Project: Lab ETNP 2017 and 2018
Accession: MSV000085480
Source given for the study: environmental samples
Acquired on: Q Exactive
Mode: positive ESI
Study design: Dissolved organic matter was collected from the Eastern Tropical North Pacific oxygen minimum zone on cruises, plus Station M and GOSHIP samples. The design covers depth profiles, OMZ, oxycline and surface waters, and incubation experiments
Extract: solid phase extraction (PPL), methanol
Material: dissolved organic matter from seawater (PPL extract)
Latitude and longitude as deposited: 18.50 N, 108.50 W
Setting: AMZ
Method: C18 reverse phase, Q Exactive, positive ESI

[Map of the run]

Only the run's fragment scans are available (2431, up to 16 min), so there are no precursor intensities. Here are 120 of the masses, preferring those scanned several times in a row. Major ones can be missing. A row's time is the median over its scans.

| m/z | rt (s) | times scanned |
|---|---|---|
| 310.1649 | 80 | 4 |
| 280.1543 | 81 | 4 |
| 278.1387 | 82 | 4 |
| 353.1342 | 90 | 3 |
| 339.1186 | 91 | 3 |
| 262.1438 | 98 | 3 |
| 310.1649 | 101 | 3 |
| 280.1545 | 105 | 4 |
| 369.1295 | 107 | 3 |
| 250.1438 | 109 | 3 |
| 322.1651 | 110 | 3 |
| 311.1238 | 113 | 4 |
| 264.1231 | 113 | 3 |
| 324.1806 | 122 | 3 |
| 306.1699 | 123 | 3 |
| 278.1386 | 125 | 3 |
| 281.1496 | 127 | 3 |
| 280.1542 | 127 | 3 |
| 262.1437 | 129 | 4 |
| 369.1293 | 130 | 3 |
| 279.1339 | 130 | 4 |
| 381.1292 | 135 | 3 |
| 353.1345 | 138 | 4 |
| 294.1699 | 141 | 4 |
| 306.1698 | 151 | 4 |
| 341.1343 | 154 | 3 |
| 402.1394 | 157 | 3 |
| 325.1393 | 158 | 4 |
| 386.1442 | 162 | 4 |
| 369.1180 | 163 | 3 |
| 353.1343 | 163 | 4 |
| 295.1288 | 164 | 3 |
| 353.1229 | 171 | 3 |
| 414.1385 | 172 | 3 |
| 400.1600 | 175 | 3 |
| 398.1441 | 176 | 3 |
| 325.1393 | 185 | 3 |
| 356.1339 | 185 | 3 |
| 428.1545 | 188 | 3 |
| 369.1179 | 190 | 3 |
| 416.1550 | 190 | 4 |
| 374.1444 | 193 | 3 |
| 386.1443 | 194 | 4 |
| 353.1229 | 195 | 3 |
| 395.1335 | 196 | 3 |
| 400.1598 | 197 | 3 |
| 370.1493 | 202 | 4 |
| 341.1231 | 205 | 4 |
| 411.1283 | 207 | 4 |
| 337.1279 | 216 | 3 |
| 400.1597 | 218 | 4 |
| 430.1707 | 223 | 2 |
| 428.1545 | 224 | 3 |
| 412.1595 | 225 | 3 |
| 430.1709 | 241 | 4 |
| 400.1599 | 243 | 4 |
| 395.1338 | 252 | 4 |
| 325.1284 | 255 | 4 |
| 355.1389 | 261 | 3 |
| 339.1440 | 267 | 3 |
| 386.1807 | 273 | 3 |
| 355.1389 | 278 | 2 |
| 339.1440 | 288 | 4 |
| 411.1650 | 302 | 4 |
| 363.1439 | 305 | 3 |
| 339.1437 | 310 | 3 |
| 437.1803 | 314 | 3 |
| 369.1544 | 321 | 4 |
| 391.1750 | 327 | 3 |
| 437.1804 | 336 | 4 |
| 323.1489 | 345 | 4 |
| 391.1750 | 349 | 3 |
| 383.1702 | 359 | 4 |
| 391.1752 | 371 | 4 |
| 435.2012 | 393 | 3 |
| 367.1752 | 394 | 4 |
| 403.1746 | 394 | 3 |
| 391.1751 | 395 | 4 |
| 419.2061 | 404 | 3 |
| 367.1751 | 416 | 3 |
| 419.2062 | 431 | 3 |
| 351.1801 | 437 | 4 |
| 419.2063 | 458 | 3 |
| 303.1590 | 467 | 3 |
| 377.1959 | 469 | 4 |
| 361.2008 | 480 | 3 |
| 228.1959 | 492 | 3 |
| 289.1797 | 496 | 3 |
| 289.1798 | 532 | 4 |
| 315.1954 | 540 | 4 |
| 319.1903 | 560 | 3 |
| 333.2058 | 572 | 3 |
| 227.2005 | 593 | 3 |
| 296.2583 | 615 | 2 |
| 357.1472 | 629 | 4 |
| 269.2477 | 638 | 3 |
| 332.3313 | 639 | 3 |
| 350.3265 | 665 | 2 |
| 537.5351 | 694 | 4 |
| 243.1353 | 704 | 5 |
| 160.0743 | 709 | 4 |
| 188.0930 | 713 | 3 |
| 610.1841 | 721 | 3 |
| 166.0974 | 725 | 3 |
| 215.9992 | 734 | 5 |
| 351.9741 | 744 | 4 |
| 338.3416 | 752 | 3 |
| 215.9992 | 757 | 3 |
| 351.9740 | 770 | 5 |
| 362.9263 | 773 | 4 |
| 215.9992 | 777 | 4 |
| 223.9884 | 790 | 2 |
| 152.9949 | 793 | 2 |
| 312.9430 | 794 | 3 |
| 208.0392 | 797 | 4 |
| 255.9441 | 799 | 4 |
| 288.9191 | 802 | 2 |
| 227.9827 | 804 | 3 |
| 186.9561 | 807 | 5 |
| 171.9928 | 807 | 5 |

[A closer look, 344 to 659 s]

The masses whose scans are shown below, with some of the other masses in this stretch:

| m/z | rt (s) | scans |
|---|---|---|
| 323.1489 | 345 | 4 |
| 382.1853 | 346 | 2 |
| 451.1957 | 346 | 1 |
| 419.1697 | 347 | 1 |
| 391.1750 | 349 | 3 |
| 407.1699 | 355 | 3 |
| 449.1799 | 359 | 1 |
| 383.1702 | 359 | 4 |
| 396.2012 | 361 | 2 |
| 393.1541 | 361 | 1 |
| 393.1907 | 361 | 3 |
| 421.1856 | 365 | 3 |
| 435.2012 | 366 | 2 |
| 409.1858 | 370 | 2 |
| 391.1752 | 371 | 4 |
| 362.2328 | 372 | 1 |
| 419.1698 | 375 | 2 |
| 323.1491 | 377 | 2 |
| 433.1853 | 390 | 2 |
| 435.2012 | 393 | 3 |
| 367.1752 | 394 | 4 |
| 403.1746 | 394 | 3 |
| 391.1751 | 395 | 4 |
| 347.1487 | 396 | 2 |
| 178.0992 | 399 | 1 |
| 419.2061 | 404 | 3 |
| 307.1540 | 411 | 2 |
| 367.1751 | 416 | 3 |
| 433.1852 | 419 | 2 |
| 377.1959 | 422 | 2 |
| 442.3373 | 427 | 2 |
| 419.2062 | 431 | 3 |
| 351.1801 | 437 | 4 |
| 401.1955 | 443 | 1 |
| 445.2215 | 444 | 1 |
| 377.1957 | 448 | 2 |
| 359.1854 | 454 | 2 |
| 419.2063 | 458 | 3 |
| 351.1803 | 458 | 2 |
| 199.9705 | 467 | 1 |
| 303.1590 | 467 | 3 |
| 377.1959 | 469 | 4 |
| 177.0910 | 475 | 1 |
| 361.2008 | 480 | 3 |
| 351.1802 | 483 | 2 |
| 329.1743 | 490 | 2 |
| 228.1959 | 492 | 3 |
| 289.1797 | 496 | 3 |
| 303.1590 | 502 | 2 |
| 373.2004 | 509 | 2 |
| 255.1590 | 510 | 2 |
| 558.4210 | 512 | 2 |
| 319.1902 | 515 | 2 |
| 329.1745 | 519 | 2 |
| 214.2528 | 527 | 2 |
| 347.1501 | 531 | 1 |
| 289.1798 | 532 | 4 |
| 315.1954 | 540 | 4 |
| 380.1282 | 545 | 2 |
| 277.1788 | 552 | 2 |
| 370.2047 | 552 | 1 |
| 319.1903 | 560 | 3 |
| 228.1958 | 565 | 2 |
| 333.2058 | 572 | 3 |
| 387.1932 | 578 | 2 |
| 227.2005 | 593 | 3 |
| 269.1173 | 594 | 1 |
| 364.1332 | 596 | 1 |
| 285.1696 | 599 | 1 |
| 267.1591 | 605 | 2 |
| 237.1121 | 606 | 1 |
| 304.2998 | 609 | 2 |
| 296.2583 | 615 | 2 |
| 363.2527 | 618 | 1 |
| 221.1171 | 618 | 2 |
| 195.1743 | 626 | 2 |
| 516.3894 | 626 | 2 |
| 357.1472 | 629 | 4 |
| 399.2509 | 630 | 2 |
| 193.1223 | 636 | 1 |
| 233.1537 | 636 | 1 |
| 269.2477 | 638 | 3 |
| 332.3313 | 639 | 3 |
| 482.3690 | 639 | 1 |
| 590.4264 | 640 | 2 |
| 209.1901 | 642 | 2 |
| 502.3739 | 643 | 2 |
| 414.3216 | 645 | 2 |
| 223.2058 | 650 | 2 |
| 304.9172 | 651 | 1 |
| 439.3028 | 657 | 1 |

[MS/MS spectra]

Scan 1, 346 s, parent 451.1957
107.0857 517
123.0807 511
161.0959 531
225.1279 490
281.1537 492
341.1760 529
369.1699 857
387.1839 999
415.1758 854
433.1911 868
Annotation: Ion C23H31O9+, likely [M+H]+ of C23H30O9; structure open. (p = 0.80).
Annotated peaks:
  107.0857 C8H11+
  123.0807 C8H11O+
  161.0959 C11H13O+
  225.1279 C16H17O+
  281.1537 C19H21O2+ (C4H10O7 lost)
  341.1760 C21H25O4+ (C2H6O5 lost)
  369.1699 C22H25O5+
  415.1758 C23H27O7+ (2 H2O lost)

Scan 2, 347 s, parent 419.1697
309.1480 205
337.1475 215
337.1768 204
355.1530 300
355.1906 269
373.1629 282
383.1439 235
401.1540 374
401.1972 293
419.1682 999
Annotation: Composition C22H27O8+; not identified further. (p = 0.93).
Annotated peaks:
  309.1480 C20H21O3+ (C2H6O5 lost)
  355.1530 C21H23O5+ (CH2O2 + H2O lost)
  419.1682 C22H27O8+ (precursor)

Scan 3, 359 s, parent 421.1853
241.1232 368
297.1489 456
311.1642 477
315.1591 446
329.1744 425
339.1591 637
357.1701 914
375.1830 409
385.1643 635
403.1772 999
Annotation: Mass differences fit 2 H2O to 385.1643, CH2O2 + H2O to 357.1701, C6H12O6 to 241.1232.

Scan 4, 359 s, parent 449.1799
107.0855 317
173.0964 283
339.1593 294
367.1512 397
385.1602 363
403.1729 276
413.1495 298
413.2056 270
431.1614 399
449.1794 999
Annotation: Best ion formula, uncertain: C23H29O9+. (p = 0.62).
Annotated peaks:
  107.0855 C8H11+
  173.0964 C12H13O+
  339.1593 C21H23O4+ (C2H6O5 lost)
  449.1794 C23H29O9+ (precursor)

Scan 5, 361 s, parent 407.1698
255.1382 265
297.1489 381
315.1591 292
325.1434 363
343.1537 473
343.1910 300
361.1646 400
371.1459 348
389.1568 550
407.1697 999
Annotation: Ion C21H27O8+, likely [M+H]+ of C21H26O8; structure open. (p = 0.73).
Annotated peaks:
  255.1382 C17H19O2+ (C4H8O6 lost)
  297.1489 C19H21O3+ (C2H6O5 lost)
  315.1591 C19H23O4+ (C2H4O4 lost)
  325.1434 C20H21O4+
  343.1537 C20H23O5+ (CH2O2 + H2O lost)
  361.1646 C20H25O6+ (CH2O2 lost)
  407.1697 C21H27O8+ (precursor)

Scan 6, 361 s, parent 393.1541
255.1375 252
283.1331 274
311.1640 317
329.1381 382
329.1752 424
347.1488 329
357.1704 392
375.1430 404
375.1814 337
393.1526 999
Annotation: Ion C20H25O8+, likely [M+H]+ of C20H24O8; structure open. (p = 0.89).
Annotated peaks:
  255.1375 C17H19O2+ (C3H6O6 lost)
  283.1331 C18H19O3+ (C2H6O5 lost)
  329.1381 C19H21O5+ (CH2O2 + H2O lost)
  347.1488 C19H23O6+ (CH2O2 lost)
  375.1430 C20H23O7+ (H2O lost)
  393.1526 C20H25O8+ (precursor)

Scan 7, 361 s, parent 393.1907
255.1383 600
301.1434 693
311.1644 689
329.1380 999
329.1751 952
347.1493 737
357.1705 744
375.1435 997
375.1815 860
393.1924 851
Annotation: Ion C21H29O7+, likely [M+H]+ of C21H28O7; structure open. (p = 0.90).
Annotated peaks:
  255.1383 C17H19O2+ (C4H10O5 lost)
  301.1434 C18H21O4+ (C3H8O3 lost)
  311.1644 C20H23O3+
  329.1380 C19H21O5+
  329.1751 C20H25O4+ (CH2O2 + H2O lost)
  347.1493 C19H23O6+ (C2H6O lost)
  357.1705 C21H25O5+ (2 H2O lost)
  375.1815 C21H27O6+ (H2O lost)
  393.1924 C21H29O7+ (precursor)

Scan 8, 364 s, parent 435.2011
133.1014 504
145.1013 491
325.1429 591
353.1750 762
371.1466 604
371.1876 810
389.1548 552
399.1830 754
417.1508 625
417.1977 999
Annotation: Best ion formula, uncertain: C23H31O8+. (p = 0.79).
Annotated peaks:
  133.1014 C10H13+
  145.1013 C11H13+
  325.1429 C20H21O4+
  353.1750 C22H25O4+

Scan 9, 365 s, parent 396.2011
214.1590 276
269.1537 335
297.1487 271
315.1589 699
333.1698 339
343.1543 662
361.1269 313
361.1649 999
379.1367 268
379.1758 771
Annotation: Mass differences fit NH3 to 379.1758, H2O + NH3 to 361.1649. Candidate ion formulas, none certain: C20H30NO7+ 0.86. Top candidate: [M+NH4]+ of C20H26O7. If C20H30NO7+: assigned ions: 379.1758 C20H27O7+, 361.1649 C20H25O6+, 343.1543 C20H23O5+, 333.1698 C19H25O5+, 315.1589 C19H23O4+, 297.1487 C19H21O3+, 269.1537 C18H21O2+, 214.1590 C15H20N+.

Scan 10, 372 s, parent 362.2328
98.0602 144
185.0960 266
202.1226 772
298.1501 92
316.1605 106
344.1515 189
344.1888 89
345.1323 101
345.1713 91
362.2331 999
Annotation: Composition C21H32NO4+; not identified further. This scan alone may not settle the call. (p = 0.97).
Annotated peaks:
  98.0602 C5H8NO+
  185.0960 C13H13O+ (C8H19NO3 lost)
  202.1226 C13H16NO+ (C8H16O3 lost)
  362.2331 C21H32NO4+ (precursor)

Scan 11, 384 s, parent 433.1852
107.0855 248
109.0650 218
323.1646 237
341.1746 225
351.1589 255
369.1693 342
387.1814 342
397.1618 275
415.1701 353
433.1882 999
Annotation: Ion C23H29O8+, likely [M+H]+ of C23H28O8; structure open. This scan alone may not settle the call. (p = 0.77).
Annotated peaks:
  107.0855 C8H11+
  109.0650 C7H9O+
  323.1646 C21H23O3+ (C2H6O5 lost)
  341.1746 C21H25O4+ (C2H4O4 lost)
  351.1589 C22H23O4+
  369.1693 C22H25O5+ (CH2O2 + H2O lost)
  387.1814 C22H27O6+ (CH2O2 lost)
  433.1882 C23H29O8+ (precursor)

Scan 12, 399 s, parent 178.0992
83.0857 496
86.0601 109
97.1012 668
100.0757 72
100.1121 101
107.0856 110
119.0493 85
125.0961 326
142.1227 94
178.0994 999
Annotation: Tentatively 8-chlorooctanamide, NC(=O)CCCCCCCCl (C8H16ClNO, [M+H]+). (p = 0.64). Likely class: Fatty Acyls.
Structure candidates for C8H16ClNO [M+H]+, most likely first:
  8-chlorooctanamide, NC(=O)CCCCCCCCl (0.64)
  something else (0.36)
Annotated peaks:
  83.0857 C6H11+ (C2H6ClNO lost)
  86.0601 C4H8NO+ (C4H9Cl lost)
  97.1012 C7H13+ (CH4ClNO lost)
  100.0757 C5H10NO+ (C3H7Cl lost)
  100.1121 C6H14N+ (C2H3ClO lost)
  142.1227 C8H16NO+ (HCl lost)
  178.0994 C8H17ClNO+ (precursor)

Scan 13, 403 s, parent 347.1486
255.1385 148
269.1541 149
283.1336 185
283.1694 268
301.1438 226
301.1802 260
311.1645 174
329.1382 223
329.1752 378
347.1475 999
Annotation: Ion C19H23O6+, likely [M+H]+ of C19H22O6; structure open. (p = 0.92).
Annotated peaks:
  255.1385 C17H19O2+ (C2H4O4 lost)
  269.1541 C18H21O2+ (CH2O4 lost)
  283.1336 C18H19O3+ (CH2O2 + H2O lost)
  301.1438 C18H21O4+ (CH2O2 lost)
  329.1382 C19H21O5+ (H2O lost)
  347.1475 C19H23O6+ (precursor)

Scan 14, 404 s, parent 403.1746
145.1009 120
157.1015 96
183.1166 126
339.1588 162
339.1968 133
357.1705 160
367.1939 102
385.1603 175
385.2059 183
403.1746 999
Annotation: Best ion formula, uncertain: C22H27O7+. This scan alone may not settle the call. (p = 0.86).
Annotated peaks:
  145.1009 C11H13+
  157.1015 C12H13+
  183.1166 C14H15+
  339.1588 C21H23O4+ (CH2O2 + H2O lost)
  357.1705 C21H25O5+ (CH2O2 lost)
  403.1746 C22H27O7+ (precursor)

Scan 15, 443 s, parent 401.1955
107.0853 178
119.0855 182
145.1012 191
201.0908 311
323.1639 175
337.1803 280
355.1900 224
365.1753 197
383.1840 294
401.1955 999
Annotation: Composition C23H29O6+; not identified further. (p = 1.00).
Annotated peaks:
  107.0853 C8H11+
  119.0855 C9H11+
  145.1012 C11H13+
  201.0908 C13H13O2+
  323.1639 C21H23O3+ (C2H6O3 lost)
  337.1803 C22H25O3+ (CH2O2 + H2O lost)
  355.1900 C22H27O4+ (CH2O2 lost)
  365.1753 C23H25O4+ (2 H2O lost)
  401.1955 C23H29O6+ (precursor)

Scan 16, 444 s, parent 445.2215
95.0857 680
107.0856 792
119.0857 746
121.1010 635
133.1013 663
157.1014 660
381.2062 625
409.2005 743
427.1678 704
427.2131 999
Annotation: Best ion formula, uncertain: C25H33O7+. (p = 0.88).
Annotated peaks:
  95.0857 C7H11+
  107.0856 C8H11+
  119.0857 C9H11+
  121.1010 C9H13+
  133.1013 C10H13+
  157.1014 C12H13+
  381.2062 C24H29O4+ (CH2O2 + H2O lost)
  409.2005 C25H29O5+ (2 H2O lost)
  427.2131 C25H31O6+ (H2O lost)

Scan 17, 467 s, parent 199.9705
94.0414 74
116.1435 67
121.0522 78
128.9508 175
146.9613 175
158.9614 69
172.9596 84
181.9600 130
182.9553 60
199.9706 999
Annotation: Reads as iron adduct ion (FeC5H8N2OS+). (p = 0.95)

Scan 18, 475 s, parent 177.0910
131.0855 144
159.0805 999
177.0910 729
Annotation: Composition C11H13O2+; not identified further. (p = 1.00).
Annotated peaks:
  131.0855 C10H11+ (CH2O2 lost)
  159.0805 C11H11O+ (H2O lost)
  177.0910 C11H13O2+ (precursor)

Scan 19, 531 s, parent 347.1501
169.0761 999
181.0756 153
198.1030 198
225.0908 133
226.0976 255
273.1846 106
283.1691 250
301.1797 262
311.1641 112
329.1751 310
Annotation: Best ion formula, uncertain: C19H23O6+. May be an in-source fragment. Some main peaks are unassigned, so the spectrum may be mixed.

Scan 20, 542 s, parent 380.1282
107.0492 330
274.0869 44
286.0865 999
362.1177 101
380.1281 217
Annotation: Composition C25H18NO3+; not identified further. (p = 0.97).
Annotated peaks:
  107.0492 C7H7O+
  274.0869 C18H12NO2+ (C7H6O lost)
  286.0865 C19H12NO2+ (C6H6O lost)
  362.1177 C25H16NO2+ (H2O lost)
  380.1281 C25H18NO3+ (precursor)

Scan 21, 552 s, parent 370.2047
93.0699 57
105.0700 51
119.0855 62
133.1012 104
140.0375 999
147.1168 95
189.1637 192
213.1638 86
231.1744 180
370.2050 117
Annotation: Composition C19H32NO4S+; not identified further. (p = 0.99).
Annotated peaks:
  93.0699 C7H9+
  105.0700 C8H9+
  119.0855 C9H11+
  133.1012 C10H13+
  140.0375 C3H10NO3S+
  147.1168 C11H15+
  189.1637 C14H21+ (C5H11NO4S lost)
  213.1638 C16H21+
  231.1744 C16H23O+ (C3H9NO3S lost)
  370.2050 C19H32NO4S+ (precursor)

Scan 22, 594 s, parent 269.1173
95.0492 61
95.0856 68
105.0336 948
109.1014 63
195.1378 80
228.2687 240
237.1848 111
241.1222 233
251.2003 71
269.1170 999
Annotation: Composition C17H17O3+; not identified further. (p = 0.92).
Annotated peaks:
  95.0492 C6H7O+ (C11H10O2 lost)
  95.0856 C7H11+ (C10H6O3 lost)
  105.0336 C7H5O+ (C10H12O2 lost)
  241.1222 C16H17O2+ (CO lost)
  269.1170 C17H17O3+ (precursor)

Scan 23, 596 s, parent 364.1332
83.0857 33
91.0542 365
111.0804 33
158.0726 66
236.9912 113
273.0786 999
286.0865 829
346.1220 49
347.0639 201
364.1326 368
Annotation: Best ion formula, uncertain: C25H18NO2+. (p = 0.62).
Annotated peaks:
  91.0542 C7H7+
  273.0786 C18H11NO2+•
  286.0865 C19H12NO2+ (C6H6 lost)
  346.1220 C25H16NO+ (H2O lost)
  364.1326 C25H18NO2+ (precursor)

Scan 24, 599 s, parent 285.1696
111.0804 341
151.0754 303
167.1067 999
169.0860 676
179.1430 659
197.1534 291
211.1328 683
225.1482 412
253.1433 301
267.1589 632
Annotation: Composition C15H25O5+; not identified further. (p = 0.99).
Annotated peaks:
  111.0804 C7H11O+ (C8H14O4 lost)
  151.0754 C9H11O2+ (C6H14O3 lost)
  167.1067 C10H15O2+ (C5H10O3 lost)
  169.0860 C9H13O3+ (C6H12O2 lost)
  179.1430 C12H19O+ (C3H6O4 lost)
  197.1534 C12H21O2+ (C3H4O3 lost)
  211.1328 C12H19O3+ (C3H6O2 lost)
  225.1482 C13H21O3+ (C2H4O2 lost)
  253.1433 C14H21O4+ (CH4O lost)
  267.1589 C15H23O4+ (H2O lost)

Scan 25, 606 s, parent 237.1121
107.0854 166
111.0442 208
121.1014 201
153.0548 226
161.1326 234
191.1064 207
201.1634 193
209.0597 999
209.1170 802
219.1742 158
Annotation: Composition C13H17O4+; not identified further. This scan alone may not settle the call. (p = 0.97).
Annotated peaks:
  107.0854 C8H11+ (C5H6O4 lost)
  111.0442 C6H7O2+ (C7H10O2 lost)
  121.1014 C9H13+ (C4H4O4 lost)
  153.0548 C8H9O3+ (C5H8O lost)
  191.1064 C12H15O2+ (CH2O2 lost)
  209.1170 C12H17O3+ (CO lost)

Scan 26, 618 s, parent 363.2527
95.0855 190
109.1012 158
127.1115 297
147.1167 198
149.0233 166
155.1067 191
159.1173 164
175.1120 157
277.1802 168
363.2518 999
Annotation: Ion C22H35O4+, likely [M+H]+ of C22H34O4; structure open. (p = 0.72).
Annotated peaks:
  95.0855 C7H11+
  109.1012 C8H13+
  127.1115 C8H15O+
  147.1167 C11H15+
  149.0233 C8H5O3+
  155.1067 C9H15O2+
  159.1173 C12H15+
  175.1120 C12H15O+ (C10H20O3 lost)
  277.1802 C17H25O3+ (C5H10O lost)
  363.2518 C22H35O4+ (precursor)

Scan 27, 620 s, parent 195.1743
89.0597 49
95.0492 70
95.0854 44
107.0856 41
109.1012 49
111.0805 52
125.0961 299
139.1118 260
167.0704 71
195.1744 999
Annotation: Ion C13H23O+, likely [M+H]+ of C13H22O; structure open. (p = 0.97).
Annotated peaks:
  95.0492 C6H7O+ (C7H16 lost)
  95.0854 C7H11+ (C6H12O lost)
  107.0856 C8H11+ (C5H12O lost)
  109.1012 C8H13+ (C5H10O lost)
  111.0805 C7H11O+ (C6H12 lost)
  125.0961 C8H13O+ (C5H10 lost)
  139.1118 C9H15O+ (C4H8 lost)
  195.1744 C13H23O+ (precursor)

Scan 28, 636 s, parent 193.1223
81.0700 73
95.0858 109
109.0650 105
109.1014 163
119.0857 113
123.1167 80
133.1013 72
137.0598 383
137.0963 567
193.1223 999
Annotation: Composition C12H17O2+; not identified further. (p = 1.00).
Annotated peaks:
  81.0700 C6H9+ (C6H8O2 lost)
  95.0858 C7H11+ (C5H6O2 lost)
  109.0650 C7H9O+ (C5H8O lost)
  109.1014 C8H13+ (C4H4O2 lost)
  119.0857 C9H11+ (C3H6O2 lost)
  123.1167 C9H15+ (C3H2O2 lost)
  133.1013 C10H13+ (C2H4O2 lost)
  137.0598 C8H9O2+ (C4H8 lost)
  137.0963 C9H13O+ (C3H4O lost)
  193.1223 C12H17O2+ (precursor)

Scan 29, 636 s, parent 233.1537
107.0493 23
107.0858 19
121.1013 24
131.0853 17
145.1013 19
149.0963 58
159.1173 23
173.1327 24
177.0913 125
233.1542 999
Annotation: Composition C15H21O2+; not identified further. (p = 1.00).
Annotated peaks:
  107.0493 C7H7O+ (C8H14O lost)
  107.0858 C8H11+ (C7H10O2 lost)
  121.1013 C9H13+ (C6H8O2 lost)
  131.0853 C10H11+ (C5H10O2 lost)
  145.1013 C11H13+ (C4H8O2 lost)
  149.0963 C10H13O+ (C5H8O lost)
  159.1173 C12H15+ (C3H6O2 lost)
  173.1327 C13H17+ (C2H4O2 lost)
  177.0913 C11H13O2+ (C4H8 lost)
  233.1542 C15H21O2+ (precursor)

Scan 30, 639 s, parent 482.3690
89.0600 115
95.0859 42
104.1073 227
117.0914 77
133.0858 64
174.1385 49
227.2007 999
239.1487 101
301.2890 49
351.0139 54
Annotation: Composition C24H52NO8+; not identified further. (p = 1.00). Likely class: Fatty Acyls.
Annotated peaks:
  89.0600 C4H9O2+
  95.0859 C7H11+
  117.0914 C6H13O2+
  133.0858 C6H13O3+
  227.2007 C14H27O2+
  239.1487 C10H23O6+
  301.2890 C22H37+

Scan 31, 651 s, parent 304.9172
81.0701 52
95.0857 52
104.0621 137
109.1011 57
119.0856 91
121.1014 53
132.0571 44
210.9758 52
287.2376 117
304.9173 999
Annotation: Small ions: 95.0857 C7H11+, 81.0701 C6H9+.

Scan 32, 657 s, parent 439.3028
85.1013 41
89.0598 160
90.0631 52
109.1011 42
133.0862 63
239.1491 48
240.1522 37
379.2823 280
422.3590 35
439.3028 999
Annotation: Ion C23H44NaO6+, likely [M+Na]+ of C23H44O6; structure open. (p = 0.95).
Annotated peaks:
  85.1013 C6H13+
  109.1011 C8H13+
  239.1491 C10H23O6+
  379.2823 C21H40NaO4+ (C2H4O2 lost)
  439.3028 C23H44NaO6+ (precursor)

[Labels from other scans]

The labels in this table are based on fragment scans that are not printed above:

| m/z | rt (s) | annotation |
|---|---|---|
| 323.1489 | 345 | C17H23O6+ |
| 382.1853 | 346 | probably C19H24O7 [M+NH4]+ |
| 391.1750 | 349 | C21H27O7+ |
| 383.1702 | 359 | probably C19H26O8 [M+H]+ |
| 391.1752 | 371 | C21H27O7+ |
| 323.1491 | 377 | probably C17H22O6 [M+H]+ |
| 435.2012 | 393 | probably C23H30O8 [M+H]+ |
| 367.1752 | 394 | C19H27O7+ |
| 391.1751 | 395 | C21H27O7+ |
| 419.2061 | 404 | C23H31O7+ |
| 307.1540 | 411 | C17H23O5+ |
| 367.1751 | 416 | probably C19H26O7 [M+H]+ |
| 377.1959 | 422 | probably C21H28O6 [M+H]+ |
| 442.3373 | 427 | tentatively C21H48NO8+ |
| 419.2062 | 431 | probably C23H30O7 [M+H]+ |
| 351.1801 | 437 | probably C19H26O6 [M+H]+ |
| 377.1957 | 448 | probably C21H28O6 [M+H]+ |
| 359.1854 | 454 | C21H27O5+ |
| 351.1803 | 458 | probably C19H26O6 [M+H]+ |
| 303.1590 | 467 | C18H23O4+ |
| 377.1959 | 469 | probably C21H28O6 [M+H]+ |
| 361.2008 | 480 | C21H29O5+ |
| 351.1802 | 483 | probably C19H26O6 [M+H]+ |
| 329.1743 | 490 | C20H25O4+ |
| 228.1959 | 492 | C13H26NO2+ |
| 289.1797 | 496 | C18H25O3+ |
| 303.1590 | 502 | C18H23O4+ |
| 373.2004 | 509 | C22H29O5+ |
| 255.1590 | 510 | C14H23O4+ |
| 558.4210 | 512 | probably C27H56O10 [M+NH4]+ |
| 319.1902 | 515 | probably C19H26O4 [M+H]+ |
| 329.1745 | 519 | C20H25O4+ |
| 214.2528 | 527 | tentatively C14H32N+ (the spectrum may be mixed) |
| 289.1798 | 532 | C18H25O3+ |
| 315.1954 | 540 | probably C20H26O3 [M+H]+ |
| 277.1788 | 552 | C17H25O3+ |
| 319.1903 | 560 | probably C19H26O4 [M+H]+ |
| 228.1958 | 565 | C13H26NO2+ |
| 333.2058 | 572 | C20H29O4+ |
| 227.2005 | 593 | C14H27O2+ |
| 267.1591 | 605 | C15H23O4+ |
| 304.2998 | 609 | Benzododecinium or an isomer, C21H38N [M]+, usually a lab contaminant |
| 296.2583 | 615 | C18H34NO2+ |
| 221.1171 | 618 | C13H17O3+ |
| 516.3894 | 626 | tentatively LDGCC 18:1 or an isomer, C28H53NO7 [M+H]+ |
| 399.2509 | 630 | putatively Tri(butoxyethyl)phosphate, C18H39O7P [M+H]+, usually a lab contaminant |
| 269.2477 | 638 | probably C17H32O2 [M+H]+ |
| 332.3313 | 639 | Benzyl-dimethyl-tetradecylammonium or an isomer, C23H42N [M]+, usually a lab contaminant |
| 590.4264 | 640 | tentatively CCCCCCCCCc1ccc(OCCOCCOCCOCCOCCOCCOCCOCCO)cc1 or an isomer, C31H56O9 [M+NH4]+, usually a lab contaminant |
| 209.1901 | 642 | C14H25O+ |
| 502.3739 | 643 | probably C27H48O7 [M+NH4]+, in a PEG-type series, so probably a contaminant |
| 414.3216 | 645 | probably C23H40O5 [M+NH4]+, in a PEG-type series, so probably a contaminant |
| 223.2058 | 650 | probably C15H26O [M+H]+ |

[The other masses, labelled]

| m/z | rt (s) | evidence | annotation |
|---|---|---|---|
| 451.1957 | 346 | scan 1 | probably C23H30O9 [M+H]+ |
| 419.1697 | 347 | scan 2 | C22H27O8+ |
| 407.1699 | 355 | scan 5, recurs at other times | probably C21H26O8 [M+H]+ (perhaps background, or a peak's tail) |
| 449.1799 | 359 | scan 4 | tentatively C23H29O9+ |
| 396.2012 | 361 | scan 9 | not assigned |
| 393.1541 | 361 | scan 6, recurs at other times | probably C20H24O8 [M+H]+ (perhaps background, or a peak's tail) |
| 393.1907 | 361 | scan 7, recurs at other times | probably C21H28O7 [M+H]+ (perhaps background, or a peak's tail) |
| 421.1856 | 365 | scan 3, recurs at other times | not assigned (perhaps background, or a peak's tail) |
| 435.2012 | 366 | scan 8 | tentatively C23H31O8+ |
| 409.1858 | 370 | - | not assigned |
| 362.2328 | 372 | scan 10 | probably C21H32NO4+ |
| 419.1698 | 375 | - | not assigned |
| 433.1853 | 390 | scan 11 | probably C23H28O8 [M+H]+ |
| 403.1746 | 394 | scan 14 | tentatively C22H27O7+ |
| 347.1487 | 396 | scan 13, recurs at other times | probably C19H22O6 [M+H]+ (perhaps background, or a peak's tail) |
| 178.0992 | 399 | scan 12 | tentatively 8-chlorooctanamide, C8H16ClNO [M+H]+ |
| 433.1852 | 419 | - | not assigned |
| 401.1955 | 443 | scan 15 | C23H29O6+ |
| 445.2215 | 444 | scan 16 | tentatively C25H33O7+ |
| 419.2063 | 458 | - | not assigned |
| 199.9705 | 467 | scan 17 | probably an iron adduct ion |
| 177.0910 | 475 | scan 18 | C11H13O2+ |
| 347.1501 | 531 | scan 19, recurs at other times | tentatively C19H23O6+ (the spectrum may be mixed) (perhaps background, or a peak's tail) |
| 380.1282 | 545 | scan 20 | C25H18NO3+ |
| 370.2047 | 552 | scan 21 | C19H32NO4S+ |
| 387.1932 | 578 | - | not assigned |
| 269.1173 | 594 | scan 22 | C17H17O3+ |
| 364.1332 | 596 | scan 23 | tentatively C25H18NO2+ |
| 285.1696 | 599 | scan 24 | C15H25O5+ |
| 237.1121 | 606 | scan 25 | probably C13H17O4+ |
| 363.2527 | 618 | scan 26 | probably C22H34O4 [M+H]+ |
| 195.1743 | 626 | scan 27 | probably C13H22O [M+H]+ |
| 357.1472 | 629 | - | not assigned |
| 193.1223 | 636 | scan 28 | C12H17O2+ |
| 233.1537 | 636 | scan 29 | C15H21O2+ |
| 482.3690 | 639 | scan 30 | C24H52NO8+ |
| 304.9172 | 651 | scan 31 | not assigned |
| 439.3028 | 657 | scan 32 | probably C23H44O6 [M+Na]+ |